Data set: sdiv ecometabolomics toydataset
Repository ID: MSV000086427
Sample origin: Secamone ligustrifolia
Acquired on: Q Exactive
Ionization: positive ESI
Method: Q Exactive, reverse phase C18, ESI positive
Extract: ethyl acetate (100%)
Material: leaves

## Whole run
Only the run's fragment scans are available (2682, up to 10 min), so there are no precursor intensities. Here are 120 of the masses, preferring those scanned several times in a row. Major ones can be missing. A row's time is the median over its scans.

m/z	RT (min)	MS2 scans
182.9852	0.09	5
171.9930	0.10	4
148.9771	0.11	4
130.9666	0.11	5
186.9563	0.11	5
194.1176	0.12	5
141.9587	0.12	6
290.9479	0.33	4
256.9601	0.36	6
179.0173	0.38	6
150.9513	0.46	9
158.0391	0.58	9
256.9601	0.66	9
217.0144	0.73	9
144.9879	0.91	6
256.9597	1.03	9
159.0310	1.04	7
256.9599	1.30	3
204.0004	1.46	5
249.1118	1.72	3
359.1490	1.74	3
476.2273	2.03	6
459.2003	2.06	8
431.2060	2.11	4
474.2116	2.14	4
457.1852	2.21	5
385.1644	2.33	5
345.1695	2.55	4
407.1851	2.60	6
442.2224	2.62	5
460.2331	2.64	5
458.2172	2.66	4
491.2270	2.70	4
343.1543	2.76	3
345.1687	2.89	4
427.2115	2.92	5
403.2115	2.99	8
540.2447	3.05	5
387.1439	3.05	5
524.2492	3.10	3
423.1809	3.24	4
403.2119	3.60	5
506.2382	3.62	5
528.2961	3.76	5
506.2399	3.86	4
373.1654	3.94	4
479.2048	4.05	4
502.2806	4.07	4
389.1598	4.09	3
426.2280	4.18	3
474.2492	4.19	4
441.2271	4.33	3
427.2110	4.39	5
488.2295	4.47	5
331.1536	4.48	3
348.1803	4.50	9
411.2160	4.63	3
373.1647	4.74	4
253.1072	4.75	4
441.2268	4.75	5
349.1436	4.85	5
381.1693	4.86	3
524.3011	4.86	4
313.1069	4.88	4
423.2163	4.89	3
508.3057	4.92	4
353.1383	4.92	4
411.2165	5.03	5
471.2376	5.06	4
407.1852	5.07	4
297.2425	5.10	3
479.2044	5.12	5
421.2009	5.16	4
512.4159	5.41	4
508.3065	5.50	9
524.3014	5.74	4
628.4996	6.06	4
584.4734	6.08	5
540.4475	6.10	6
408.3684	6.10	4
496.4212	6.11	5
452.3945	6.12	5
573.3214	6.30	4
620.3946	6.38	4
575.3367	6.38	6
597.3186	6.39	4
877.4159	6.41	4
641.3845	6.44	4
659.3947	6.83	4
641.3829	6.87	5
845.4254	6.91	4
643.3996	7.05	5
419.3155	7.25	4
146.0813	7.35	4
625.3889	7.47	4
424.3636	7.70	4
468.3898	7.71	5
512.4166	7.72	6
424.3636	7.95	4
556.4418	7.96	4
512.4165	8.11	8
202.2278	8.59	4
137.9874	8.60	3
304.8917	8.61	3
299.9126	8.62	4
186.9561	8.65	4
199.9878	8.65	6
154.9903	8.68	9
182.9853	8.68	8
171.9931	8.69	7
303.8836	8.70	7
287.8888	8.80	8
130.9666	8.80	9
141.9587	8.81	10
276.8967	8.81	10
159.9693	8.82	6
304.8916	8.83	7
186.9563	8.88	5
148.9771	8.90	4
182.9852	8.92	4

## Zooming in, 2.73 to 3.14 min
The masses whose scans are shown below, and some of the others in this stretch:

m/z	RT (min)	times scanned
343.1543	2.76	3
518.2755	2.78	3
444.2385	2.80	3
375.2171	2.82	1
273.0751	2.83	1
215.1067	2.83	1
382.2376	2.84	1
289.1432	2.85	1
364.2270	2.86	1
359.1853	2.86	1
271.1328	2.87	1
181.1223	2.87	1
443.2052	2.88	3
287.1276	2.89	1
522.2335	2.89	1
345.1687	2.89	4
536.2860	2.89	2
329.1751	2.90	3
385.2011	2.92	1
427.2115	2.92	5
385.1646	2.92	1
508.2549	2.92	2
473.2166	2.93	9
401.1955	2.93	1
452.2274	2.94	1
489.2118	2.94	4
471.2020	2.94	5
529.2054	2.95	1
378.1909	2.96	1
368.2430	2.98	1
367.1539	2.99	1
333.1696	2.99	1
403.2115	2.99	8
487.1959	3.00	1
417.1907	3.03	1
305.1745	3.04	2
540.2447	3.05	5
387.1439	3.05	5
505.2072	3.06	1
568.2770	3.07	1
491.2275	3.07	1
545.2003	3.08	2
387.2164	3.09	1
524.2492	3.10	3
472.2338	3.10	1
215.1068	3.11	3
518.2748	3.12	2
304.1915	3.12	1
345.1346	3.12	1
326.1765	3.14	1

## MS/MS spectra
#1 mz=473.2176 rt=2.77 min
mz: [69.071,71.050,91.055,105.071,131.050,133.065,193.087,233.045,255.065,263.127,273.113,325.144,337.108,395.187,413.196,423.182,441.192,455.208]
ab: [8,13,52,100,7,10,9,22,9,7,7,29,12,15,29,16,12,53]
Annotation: Ion formula C26H33O8+; adduct and structure open.
Annotated peaks:
  m/z 69.071 C5H9+
  m/z 71.050 C4H7O+
  m/z 91.055 C7H7+
  m/z 105.071 C8H9+
  m/z 131.050 C9H7O+
  m/z 133.065 C9H9O+
  m/z 193.087 C11H13O3+
  m/z 233.045 C12H9O5+
  m/z 255.065 C15H11O4+
  m/z 273.113 C16H17O4+
  m/z 325.144 C20H21O4+
  m/z 395.187 C24H27O5+ loss of C2H6O3
  m/z 413.196 C24H29O6+ loss of C2H4O2
  m/z 423.182 C25H27O6+
  m/z 441.192 C25H29O7+ loss of CH4O
  m/z 455.208 C26H31O7+ loss of H2O

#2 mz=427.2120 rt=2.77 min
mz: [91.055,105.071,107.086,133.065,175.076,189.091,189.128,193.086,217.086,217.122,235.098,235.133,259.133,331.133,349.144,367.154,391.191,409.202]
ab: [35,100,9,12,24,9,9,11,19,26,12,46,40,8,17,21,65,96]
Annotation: Ion formula C25H31O6+; adduct and structure open.
Annotated peaks:
  m/z 91.055 C7H7+
  m/z 105.071 C8H9+
  m/z 107.086 C8H11+
  m/z 133.065 C9H9O+
  m/z 175.076 C11H11O2+
  m/z 189.091 C12H13O2+
  m/z 189.128 C13H17O+
  m/z 193.086 C11H13O3+
  m/z 217.086 C13H13O3+
  m/z 217.122 C14H17O2+
  m/z 235.098 C13H15O4+
  m/z 235.133 C14H19O3+
  m/z 259.133 C16H19O3+
  m/z 331.133 C22H19O3+
  m/z 349.144 C22H21O4+
  m/z 367.154 C22H23O5+ loss of C3H8O
  m/z 391.191 C25H27O4+ loss of 2 H2O
  m/z 409.202 C25H29O5+ loss of H2O

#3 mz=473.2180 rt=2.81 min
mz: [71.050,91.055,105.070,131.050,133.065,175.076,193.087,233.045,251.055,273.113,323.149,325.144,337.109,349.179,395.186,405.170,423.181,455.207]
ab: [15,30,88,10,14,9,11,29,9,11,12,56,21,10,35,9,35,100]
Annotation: Ion formula C26H33O8+; adduct and structure open.
Annotated peaks:
  m/z 71.050 C4H7O+
  m/z 91.055 C7H7+
  m/z 105.070 C8H9+
  m/z 131.050 C9H7O+
  m/z 133.065 C9H9O+
  m/z 175.076 C11H11O2+
  m/z 193.087 C11H13O3+
  m/z 233.045 C12H9O5+
  m/z 273.113 C16H17O4+
  m/z 323.149 C17H23O6+
  m/z 325.144 C20H21O4+
  m/z 395.186 C24H27O5+ loss of C2H6O3
  m/z 405.170 C25H25O5+
  m/z 423.181 C25H27O6+
  m/z 455.207 C26H31O7+ loss of H2O

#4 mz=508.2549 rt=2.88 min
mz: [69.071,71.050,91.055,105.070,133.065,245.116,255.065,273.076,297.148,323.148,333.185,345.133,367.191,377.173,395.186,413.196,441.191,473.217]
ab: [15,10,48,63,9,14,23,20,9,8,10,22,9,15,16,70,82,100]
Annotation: C26H38NO9+; most likely C26H34O9 as [M+NH4]+. No structure assigned.
Annotated peaks:
  m/z 69.071 C5H9+
  m/z 71.050 C4H7O+
  m/z 91.055 C7H7+
  m/z 105.070 C8H9+
  m/z 133.065 C9H9O+
  m/z 367.191 C23H27O4+
  m/z 395.186 C24H27O5+
  m/z 413.196 C24H29O6+
  m/z 441.191 C25H29O7+

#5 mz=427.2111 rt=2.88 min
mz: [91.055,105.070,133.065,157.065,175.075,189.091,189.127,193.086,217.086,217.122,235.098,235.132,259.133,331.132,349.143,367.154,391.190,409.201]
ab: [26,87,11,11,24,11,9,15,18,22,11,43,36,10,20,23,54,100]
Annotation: C25H31O6+; most likely C25H30O6 as [M+H]+. No structure assigned.

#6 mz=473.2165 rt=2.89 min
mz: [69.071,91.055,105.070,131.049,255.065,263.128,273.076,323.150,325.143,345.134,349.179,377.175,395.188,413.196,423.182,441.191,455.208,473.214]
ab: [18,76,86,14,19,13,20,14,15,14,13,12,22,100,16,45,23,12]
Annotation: Ion formula C26H33O8+; adduct and structure open.
Annotated peaks:
  m/z 69.071 C5H9+
  m/z 91.055 C7H7+
  m/z 105.070 C8H9+
  m/z 131.049 C9H7O+
  m/z 255.065 C15H11O4+
  m/z 263.128 C15H19O4+
  m/z 273.076 C15H13O5+
  m/z 323.150 C17H23O6+
  m/z 345.134 C19H21O6+
  m/z 377.175 C24H25O4+
  m/z 395.188 C24H27O5+ loss of C2H6O3
  m/z 413.196 C24H29O6+ loss of C2H4O2
  m/z 423.182 C25H27O6+
  m/z 441.191 C25H29O7+ loss of CH4O
  m/z 455.208 C26H31O7+ loss of H2O
  m/z 473.214 C26H33O8+ precursor

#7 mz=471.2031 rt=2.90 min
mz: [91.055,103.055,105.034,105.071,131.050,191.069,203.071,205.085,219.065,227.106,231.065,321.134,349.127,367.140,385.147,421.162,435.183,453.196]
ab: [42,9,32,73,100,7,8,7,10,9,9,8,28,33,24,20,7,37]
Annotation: Ion formula C26H31O8+; adduct and structure open.
Annotated peaks:
  m/z 91.055 C7H7+
  m/z 103.055 C8H7+
  m/z 105.034 C7H5O+
  m/z 105.071 C8H9+
  m/z 131.050 C9H7O+
  m/z 203.071 C12H11O3+
  m/z 219.065 C12H11O4+
  m/z 321.134 C17H21O6+
  m/z 367.140 C18H23O8+
  m/z 435.183 C26H27O6+ loss of 2 H2O

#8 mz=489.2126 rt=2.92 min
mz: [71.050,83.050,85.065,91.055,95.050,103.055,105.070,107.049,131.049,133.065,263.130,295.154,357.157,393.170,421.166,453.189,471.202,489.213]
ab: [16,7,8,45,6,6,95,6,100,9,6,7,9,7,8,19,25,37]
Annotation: Tentative composition C26H33O9+.
Annotated peaks:
  m/z 71.050 C4H7O+
  m/z 83.050 C5H7O+
  m/z 85.065 C5H9O+
  m/z 91.055 C7H7+
  m/z 95.050 C6H7O+
  m/z 103.055 C8H7+
  m/z 105.070 C8H9+
  m/z 107.049 C7H7O+
  m/z 131.049 C9H7O+
  m/z 133.065 C9H9O+
  m/z 263.130 C15H19O4+
  m/z 295.154 C16H23O5+
  m/z 357.157 C17H25O8+
  m/z 393.170 C24H25O5+
  m/z 421.166 C25H25O6+
  m/z 471.202 C26H31O8+ loss of H2O
  m/z 489.213 C26H33O9+ precursor

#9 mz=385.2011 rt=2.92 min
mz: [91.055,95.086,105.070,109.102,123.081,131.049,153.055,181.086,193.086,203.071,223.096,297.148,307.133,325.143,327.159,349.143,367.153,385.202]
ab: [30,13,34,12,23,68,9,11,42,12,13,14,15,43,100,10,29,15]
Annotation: Tentative composition C23H29O5+.
Annotated peaks:
  m/z 91.055 C7H7+
  m/z 95.086 C7H11+
  m/z 105.070 C8H9+
  m/z 109.102 C8H13+
  m/z 123.081 C8H11O+
  m/z 131.049 C9H7O+
  m/z 153.055 C8H9O3+
  m/z 181.086 C10H13O3+
  m/z 193.086 C11H13O3+
  m/z 203.071 C12H11O3+
  m/z 385.202 C23H29O5+ precursor

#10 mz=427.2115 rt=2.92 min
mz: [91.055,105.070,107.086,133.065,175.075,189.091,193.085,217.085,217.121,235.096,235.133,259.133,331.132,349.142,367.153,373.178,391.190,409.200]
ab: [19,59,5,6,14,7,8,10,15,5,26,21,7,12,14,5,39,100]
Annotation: Ion formula C25H31O6+; adduct and structure open. A better scan would help confirm this.

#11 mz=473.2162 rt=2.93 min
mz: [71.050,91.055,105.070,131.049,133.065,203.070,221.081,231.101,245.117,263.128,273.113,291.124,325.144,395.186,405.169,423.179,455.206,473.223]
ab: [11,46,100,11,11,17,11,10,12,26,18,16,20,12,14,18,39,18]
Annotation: C26H33O8+; most likely C26H32O8 as [M+H]+. No structure assigned.
Annotated peaks:
  m/z 71.050 C4H7O+
  m/z 91.055 C7H7+
  m/z 105.070 C8H9+
  m/z 131.049 C9H7O+
  m/z 133.065 C9H9O+
  m/z 221.081 C12H13O4+
  m/z 263.128 C15H19O4+
  m/z 273.113 C16H17O4+
  m/z 291.124 C16H19O5+
  m/z 325.144 C20H21O4+
  m/z 395.186 C24H27O5+ loss of C2H6O3
  m/z 473.223 C26H33O8+ precursor

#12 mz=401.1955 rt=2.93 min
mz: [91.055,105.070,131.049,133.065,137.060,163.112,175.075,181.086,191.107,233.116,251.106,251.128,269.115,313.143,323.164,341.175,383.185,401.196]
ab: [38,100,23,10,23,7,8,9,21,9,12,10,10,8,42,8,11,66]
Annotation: C23H29O6+; most likely C23H28O6 as [M+H]+. No structure assigned.
Annotated peaks:
  m/z 91.055 C7H7+
  m/z 105.070 C8H9+
  m/z 131.049 C9H7O+
  m/z 133.065 C9H9O+
  m/z 137.060 C8H9O2+
  m/z 163.112 C11H15O+
  m/z 175.075 C11H11O2+
  m/z 191.107 C12H15O2+
  m/z 251.128 C14H19O4+
  m/z 341.175 C21H25O4+ loss of C2H4O2
  m/z 401.196 C23H29O6+ precursor

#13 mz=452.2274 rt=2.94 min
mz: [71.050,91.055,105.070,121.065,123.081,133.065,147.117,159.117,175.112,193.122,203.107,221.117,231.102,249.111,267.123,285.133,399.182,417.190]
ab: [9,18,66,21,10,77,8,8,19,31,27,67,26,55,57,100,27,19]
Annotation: Low-mass fragments fit 159.117 C12H15+, 147.117 C11H15+, 123.081 C8H11O+, 121.065 C8H9O+, 105.070 C8H9+, 91.055 C7H7+, 71.050 C4H7O+. Possible markers: 91.055 (benzyl or tropylium). No formula scored well. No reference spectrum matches.

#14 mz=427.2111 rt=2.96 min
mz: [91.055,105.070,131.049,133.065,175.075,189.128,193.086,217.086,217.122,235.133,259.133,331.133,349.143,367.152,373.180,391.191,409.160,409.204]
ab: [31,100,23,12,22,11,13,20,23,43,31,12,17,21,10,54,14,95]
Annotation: C25H31O6+; most likely C25H30O6 as [M+H]+. No structure assigned.
Annotated peaks:
  m/z 91.055 C7H7+
  m/z 105.070 C8H9+
  m/z 131.049 C9H7O+
  m/z 133.065 C9H9O+
  m/z 175.075 C11H11O2+
  m/z 189.128 C13H17O+
  m/z 217.086 C13H13O3+
  m/z 235.133 C14H19O3+
  m/z 331.133 C22H19O3+
  m/z 373.180 C25H25O3+ loss of 3 H2O
  m/z 391.191 C25H27O4+ loss of 2 H2O
  m/z 409.204 C25H29O5+ loss of H2O

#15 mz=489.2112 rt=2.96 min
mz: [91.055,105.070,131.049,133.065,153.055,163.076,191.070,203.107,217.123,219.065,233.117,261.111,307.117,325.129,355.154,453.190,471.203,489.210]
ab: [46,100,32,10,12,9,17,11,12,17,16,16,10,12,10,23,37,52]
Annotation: Losses from the precursor: H2O to 471.203. Low-mass fragments fit 105.070 C8H9+, 91.055 C7H7+. Possible markers: 91.055 (benzyl or tropylium). Ranked ion formulas (unconfirmed): C25H30N4NaO5+, score 0.08. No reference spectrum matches.

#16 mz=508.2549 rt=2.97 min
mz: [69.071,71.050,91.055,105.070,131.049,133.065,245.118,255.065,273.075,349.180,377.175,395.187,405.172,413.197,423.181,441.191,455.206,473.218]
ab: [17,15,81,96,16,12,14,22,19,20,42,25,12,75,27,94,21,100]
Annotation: C26H38NO9+; most likely C26H34O9 as [M+NH4]+. No structure assigned.
Annotated peaks:
  m/z 69.071 C5H9+
  m/z 71.050 C4H7O+
  m/z 91.055 C7H7+
  m/z 105.070 C8H9+
  m/z 131.049 C9H7O+
  m/z 133.065 C9H9O+
  m/z 245.118 C15H17O3+
  m/z 255.065 C15H11O4+
  m/z 349.180 C23H25O3+
  m/z 377.175 C24H25O4+
  m/z 395.187 C24H27O5+
  m/z 405.172 C25H25O5+
  m/z 413.197 C24H29O6+
  m/z 423.181 C25H27O6+
  m/z 441.191 C25H29O7+
  m/z 455.206 C26H31O7+ loss of 2 H2O + NH3
  m/z 473.218 C26H33O8+ loss of H2O + NH3

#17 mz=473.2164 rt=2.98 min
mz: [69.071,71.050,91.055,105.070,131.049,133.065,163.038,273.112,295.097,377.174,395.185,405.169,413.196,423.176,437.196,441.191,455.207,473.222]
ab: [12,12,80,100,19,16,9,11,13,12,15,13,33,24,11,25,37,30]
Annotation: Ion formula C26H33O8+; adduct and structure open.
Annotated peaks:
  m/z 69.071 C5H9+
  m/z 71.050 C4H7O+
  m/z 91.055 C7H7+
  m/z 105.070 C8H9+
  m/z 131.049 C9H7O+
  m/z 133.065 C9H9O+
  m/z 295.097 C18H15O4+
  m/z 455.207 C26H31O7+ loss of H2O
  m/z 473.222 C26H33O8+ precursor

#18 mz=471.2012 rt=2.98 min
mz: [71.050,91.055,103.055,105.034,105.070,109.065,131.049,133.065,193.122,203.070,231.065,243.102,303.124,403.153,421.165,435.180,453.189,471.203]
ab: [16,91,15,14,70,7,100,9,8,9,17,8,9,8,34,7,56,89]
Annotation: Ion formula C26H31O8+; adduct and structure open.
Annotated peaks:
  m/z 71.050 C4H7O+
  m/z 91.055 C7H7+
  m/z 103.055 C8H7+
  m/z 105.034 C7H5O+
  m/z 105.070 C8H9+
  m/z 109.065 C7H9O+
  m/z 131.049 C9H7O+
  m/z 133.065 C9H9O+
  m/z 231.065 C13H11O4+
  m/z 243.102 C15H15O3+
  m/z 303.124 C17H19O5+
  m/z 421.165 C25H25O6+
  m/z 435.180 C26H27O6+ loss of 2 H2O
  m/z 471.203 C26H31O8+ precursor

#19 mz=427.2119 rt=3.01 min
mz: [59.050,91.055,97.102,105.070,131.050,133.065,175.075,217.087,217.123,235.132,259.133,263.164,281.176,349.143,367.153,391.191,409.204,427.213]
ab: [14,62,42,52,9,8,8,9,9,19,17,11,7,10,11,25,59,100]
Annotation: C25H31O6+; most likely C25H30O6 as [M+H]+. No structure assigned.
Annotated peaks:
  m/z 59.050 C3H7O+
  m/z 91.055 C7H7+
  m/z 97.102 C7H13+
  m/z 105.070 C8H9+
  m/z 131.050 C9H7O+
  m/z 133.065 C9H9O+
  m/z 175.075 C11H11O2+
  m/z 217.087 C13H13O3+
  m/z 217.123 C14H17O2+
  m/z 259.133 C16H19O3+
  m/z 281.176 C16H25O4+
  m/z 391.191 C25H27O4+ loss of 2 H2O
  m/z 409.204 C25H29O5+ loss of H2O
  m/z 427.213 C25H31O6+ precursor

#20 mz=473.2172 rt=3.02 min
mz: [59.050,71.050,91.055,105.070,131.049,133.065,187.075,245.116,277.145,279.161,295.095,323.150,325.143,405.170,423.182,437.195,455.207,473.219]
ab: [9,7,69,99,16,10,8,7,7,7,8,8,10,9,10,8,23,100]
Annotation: Ion formula C26H33O8+; adduct and structure open.
Annotated peaks:
  m/z 59.050 C3H7O+
  m/z 71.050 C4H7O+
  m/z 91.055 C7H7+
  m/z 105.070 C8H9+
  m/z 131.049 C9H7O+
  m/z 133.065 C9H9O+
  m/z 187.075 C12H11O2+
  m/z 277.145 C16H21O4+
  m/z 279.161 C16H23O4+
  m/z 323.150 C17H23O6+
  m/z 405.170 C25H25O5+
  m/z 423.182 C25H27O6+
  m/z 455.207 C26H31O7+ loss of H2O
  m/z 473.219 C26H33O8+ precursor

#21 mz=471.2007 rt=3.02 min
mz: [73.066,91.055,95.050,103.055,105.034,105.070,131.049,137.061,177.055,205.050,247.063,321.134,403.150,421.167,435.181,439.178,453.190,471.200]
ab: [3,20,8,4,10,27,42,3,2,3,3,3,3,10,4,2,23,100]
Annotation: Low-mass fragments fit 137.061 C8H9O2+, 105.070 C8H9+, 103.055 C8H7+, 95.050 C6H7O+, 91.055 C7H7+, 73.066 C4H9O+. Possible markers: 91.055 (benzyl or tropylium). No formula scored well. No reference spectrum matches.

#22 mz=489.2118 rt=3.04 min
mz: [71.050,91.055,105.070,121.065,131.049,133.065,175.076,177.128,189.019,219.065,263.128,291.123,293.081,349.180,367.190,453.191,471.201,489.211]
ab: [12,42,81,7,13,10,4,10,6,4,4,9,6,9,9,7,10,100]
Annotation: Low-mass fragments fit 121.065 C8H9O+, 105.070 C8H9+, 91.055 C7H7+, 71.050 C4H7O+. Possible markers: 91.055 (benzyl or tropylium). No formula scored well. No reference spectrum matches.

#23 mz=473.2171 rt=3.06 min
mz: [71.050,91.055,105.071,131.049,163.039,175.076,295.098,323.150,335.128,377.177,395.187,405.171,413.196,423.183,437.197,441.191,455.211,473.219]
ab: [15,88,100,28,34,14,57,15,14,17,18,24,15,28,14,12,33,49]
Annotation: Ion formula C26H33O8+; adduct and structure open.
Annotated peaks:
  m/z 71.050 C4H7O+
  m/z 91.055 C7H7+
  m/z 105.071 C8H9+
  m/z 131.049 C9H7O+
  m/z 163.039 C9H7O3+
  m/z 175.076 C11H11O2+
  m/z 295.098 C18H15O4+
  m/z 323.150 C17H23O6+
  m/z 377.177 C24H25O4+
  m/z 395.187 C24H27O5+ loss of C2H6O3
  m/z 405.171 C25H25O5+
  m/z 423.183 C25H27O6+
  m/z 437.197 C26H29O6+ loss of 2 H2O
  m/z 441.191 C25H29O7+ loss of CH4O
  m/z 473.219 C26H33O8+ precursor

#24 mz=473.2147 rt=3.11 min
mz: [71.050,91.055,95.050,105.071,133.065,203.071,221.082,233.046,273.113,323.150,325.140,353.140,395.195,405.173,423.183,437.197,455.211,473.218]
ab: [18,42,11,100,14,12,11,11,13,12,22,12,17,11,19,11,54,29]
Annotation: C26H33O8+; most likely C26H32O8 as [M+H]+. No structure assigned.
Annotated peaks:
  m/z 71.050 C4H7O+
  m/z 91.055 C7H7+
  m/z 95.050 C6H7O+
  m/z 105.071 C8H9+
  m/z 133.065 C9H9O+
  m/z 203.071 C12H11O3+
  m/z 221.082 C12H13O4+
  m/z 233.046 C12H9O5+
  m/z 273.113 C16H17O4+
  m/z 323.150 C17H23O6+
  m/z 353.140 C21H21O5+
  m/z 423.183 C25H27O6+
  m/z 437.197 C26H29O6+ loss of 2 H2O
  m/z 473.218 C26H33O8+ precursor

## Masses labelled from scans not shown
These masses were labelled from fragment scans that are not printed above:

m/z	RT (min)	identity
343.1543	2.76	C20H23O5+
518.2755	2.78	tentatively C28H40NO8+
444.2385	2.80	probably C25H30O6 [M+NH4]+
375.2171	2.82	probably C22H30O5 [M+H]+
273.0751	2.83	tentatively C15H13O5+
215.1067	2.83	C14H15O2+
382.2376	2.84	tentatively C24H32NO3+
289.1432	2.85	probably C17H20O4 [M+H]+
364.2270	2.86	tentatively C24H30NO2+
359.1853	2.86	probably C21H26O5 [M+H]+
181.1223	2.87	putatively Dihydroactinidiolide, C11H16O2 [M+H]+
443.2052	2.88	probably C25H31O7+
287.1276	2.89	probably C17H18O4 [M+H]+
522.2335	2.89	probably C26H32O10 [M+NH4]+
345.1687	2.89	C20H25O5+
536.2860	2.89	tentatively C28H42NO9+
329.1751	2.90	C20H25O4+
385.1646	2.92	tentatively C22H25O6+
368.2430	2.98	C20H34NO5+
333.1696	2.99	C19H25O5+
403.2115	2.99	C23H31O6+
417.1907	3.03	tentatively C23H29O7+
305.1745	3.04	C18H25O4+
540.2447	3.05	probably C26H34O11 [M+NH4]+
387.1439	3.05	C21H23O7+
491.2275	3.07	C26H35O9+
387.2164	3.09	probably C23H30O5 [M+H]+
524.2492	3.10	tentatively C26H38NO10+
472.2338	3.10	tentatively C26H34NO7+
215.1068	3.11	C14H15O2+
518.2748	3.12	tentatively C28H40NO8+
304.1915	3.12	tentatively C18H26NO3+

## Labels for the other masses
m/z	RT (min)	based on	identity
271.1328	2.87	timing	probably [M+H-H2O]+ of the molecule that gives 289.1432 (C17H20O4)
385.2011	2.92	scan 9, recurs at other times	tentatively C23H29O5+ (perhaps background, or a peak's tail)
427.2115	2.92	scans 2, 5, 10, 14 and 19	probably C25H30O6 [M+H]+
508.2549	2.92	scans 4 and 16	probably C26H34O9 [M+NH4]+
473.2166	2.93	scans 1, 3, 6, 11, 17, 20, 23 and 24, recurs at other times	probably C26H32O8 [M+H]+ (perhaps background, or a peak's tail)
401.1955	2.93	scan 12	probably C23H28O6 [M+H]+
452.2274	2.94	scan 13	unknown
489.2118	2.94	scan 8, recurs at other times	tentatively C26H33O9+ (perhaps background, or a peak's tail)
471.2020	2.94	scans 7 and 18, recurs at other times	C26H31O8+ (perhaps background, or a peak's tail)
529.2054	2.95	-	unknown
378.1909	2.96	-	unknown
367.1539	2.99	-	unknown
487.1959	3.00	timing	probably [M+H-2H2O]+ of the molecule that gives 540.2447 (C26H34O11)
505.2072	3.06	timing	probably [M+H-H2O]+ of the molecule that gives 540.2447 (C26H34O11)
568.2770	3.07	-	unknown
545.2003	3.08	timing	probably [M+Na]+ of the molecule that gives 540.2447 (C26H34O11)
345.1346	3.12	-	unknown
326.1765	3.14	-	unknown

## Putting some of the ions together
- At 2.85 min, 2 masses probably come from one molecule, C17H20O4: 289.1432 [M+H]+ and 271.1328 [M+H-H2O]+.
- At 3.05 min, 4 masses probably come from one molecule, C26H34O11: 540.2447 [M+NH4]+, 545.2003 [M+Na]+, 505.2072 [M+H-H2O]+ and 487.1959 [M+H-2H2O]+.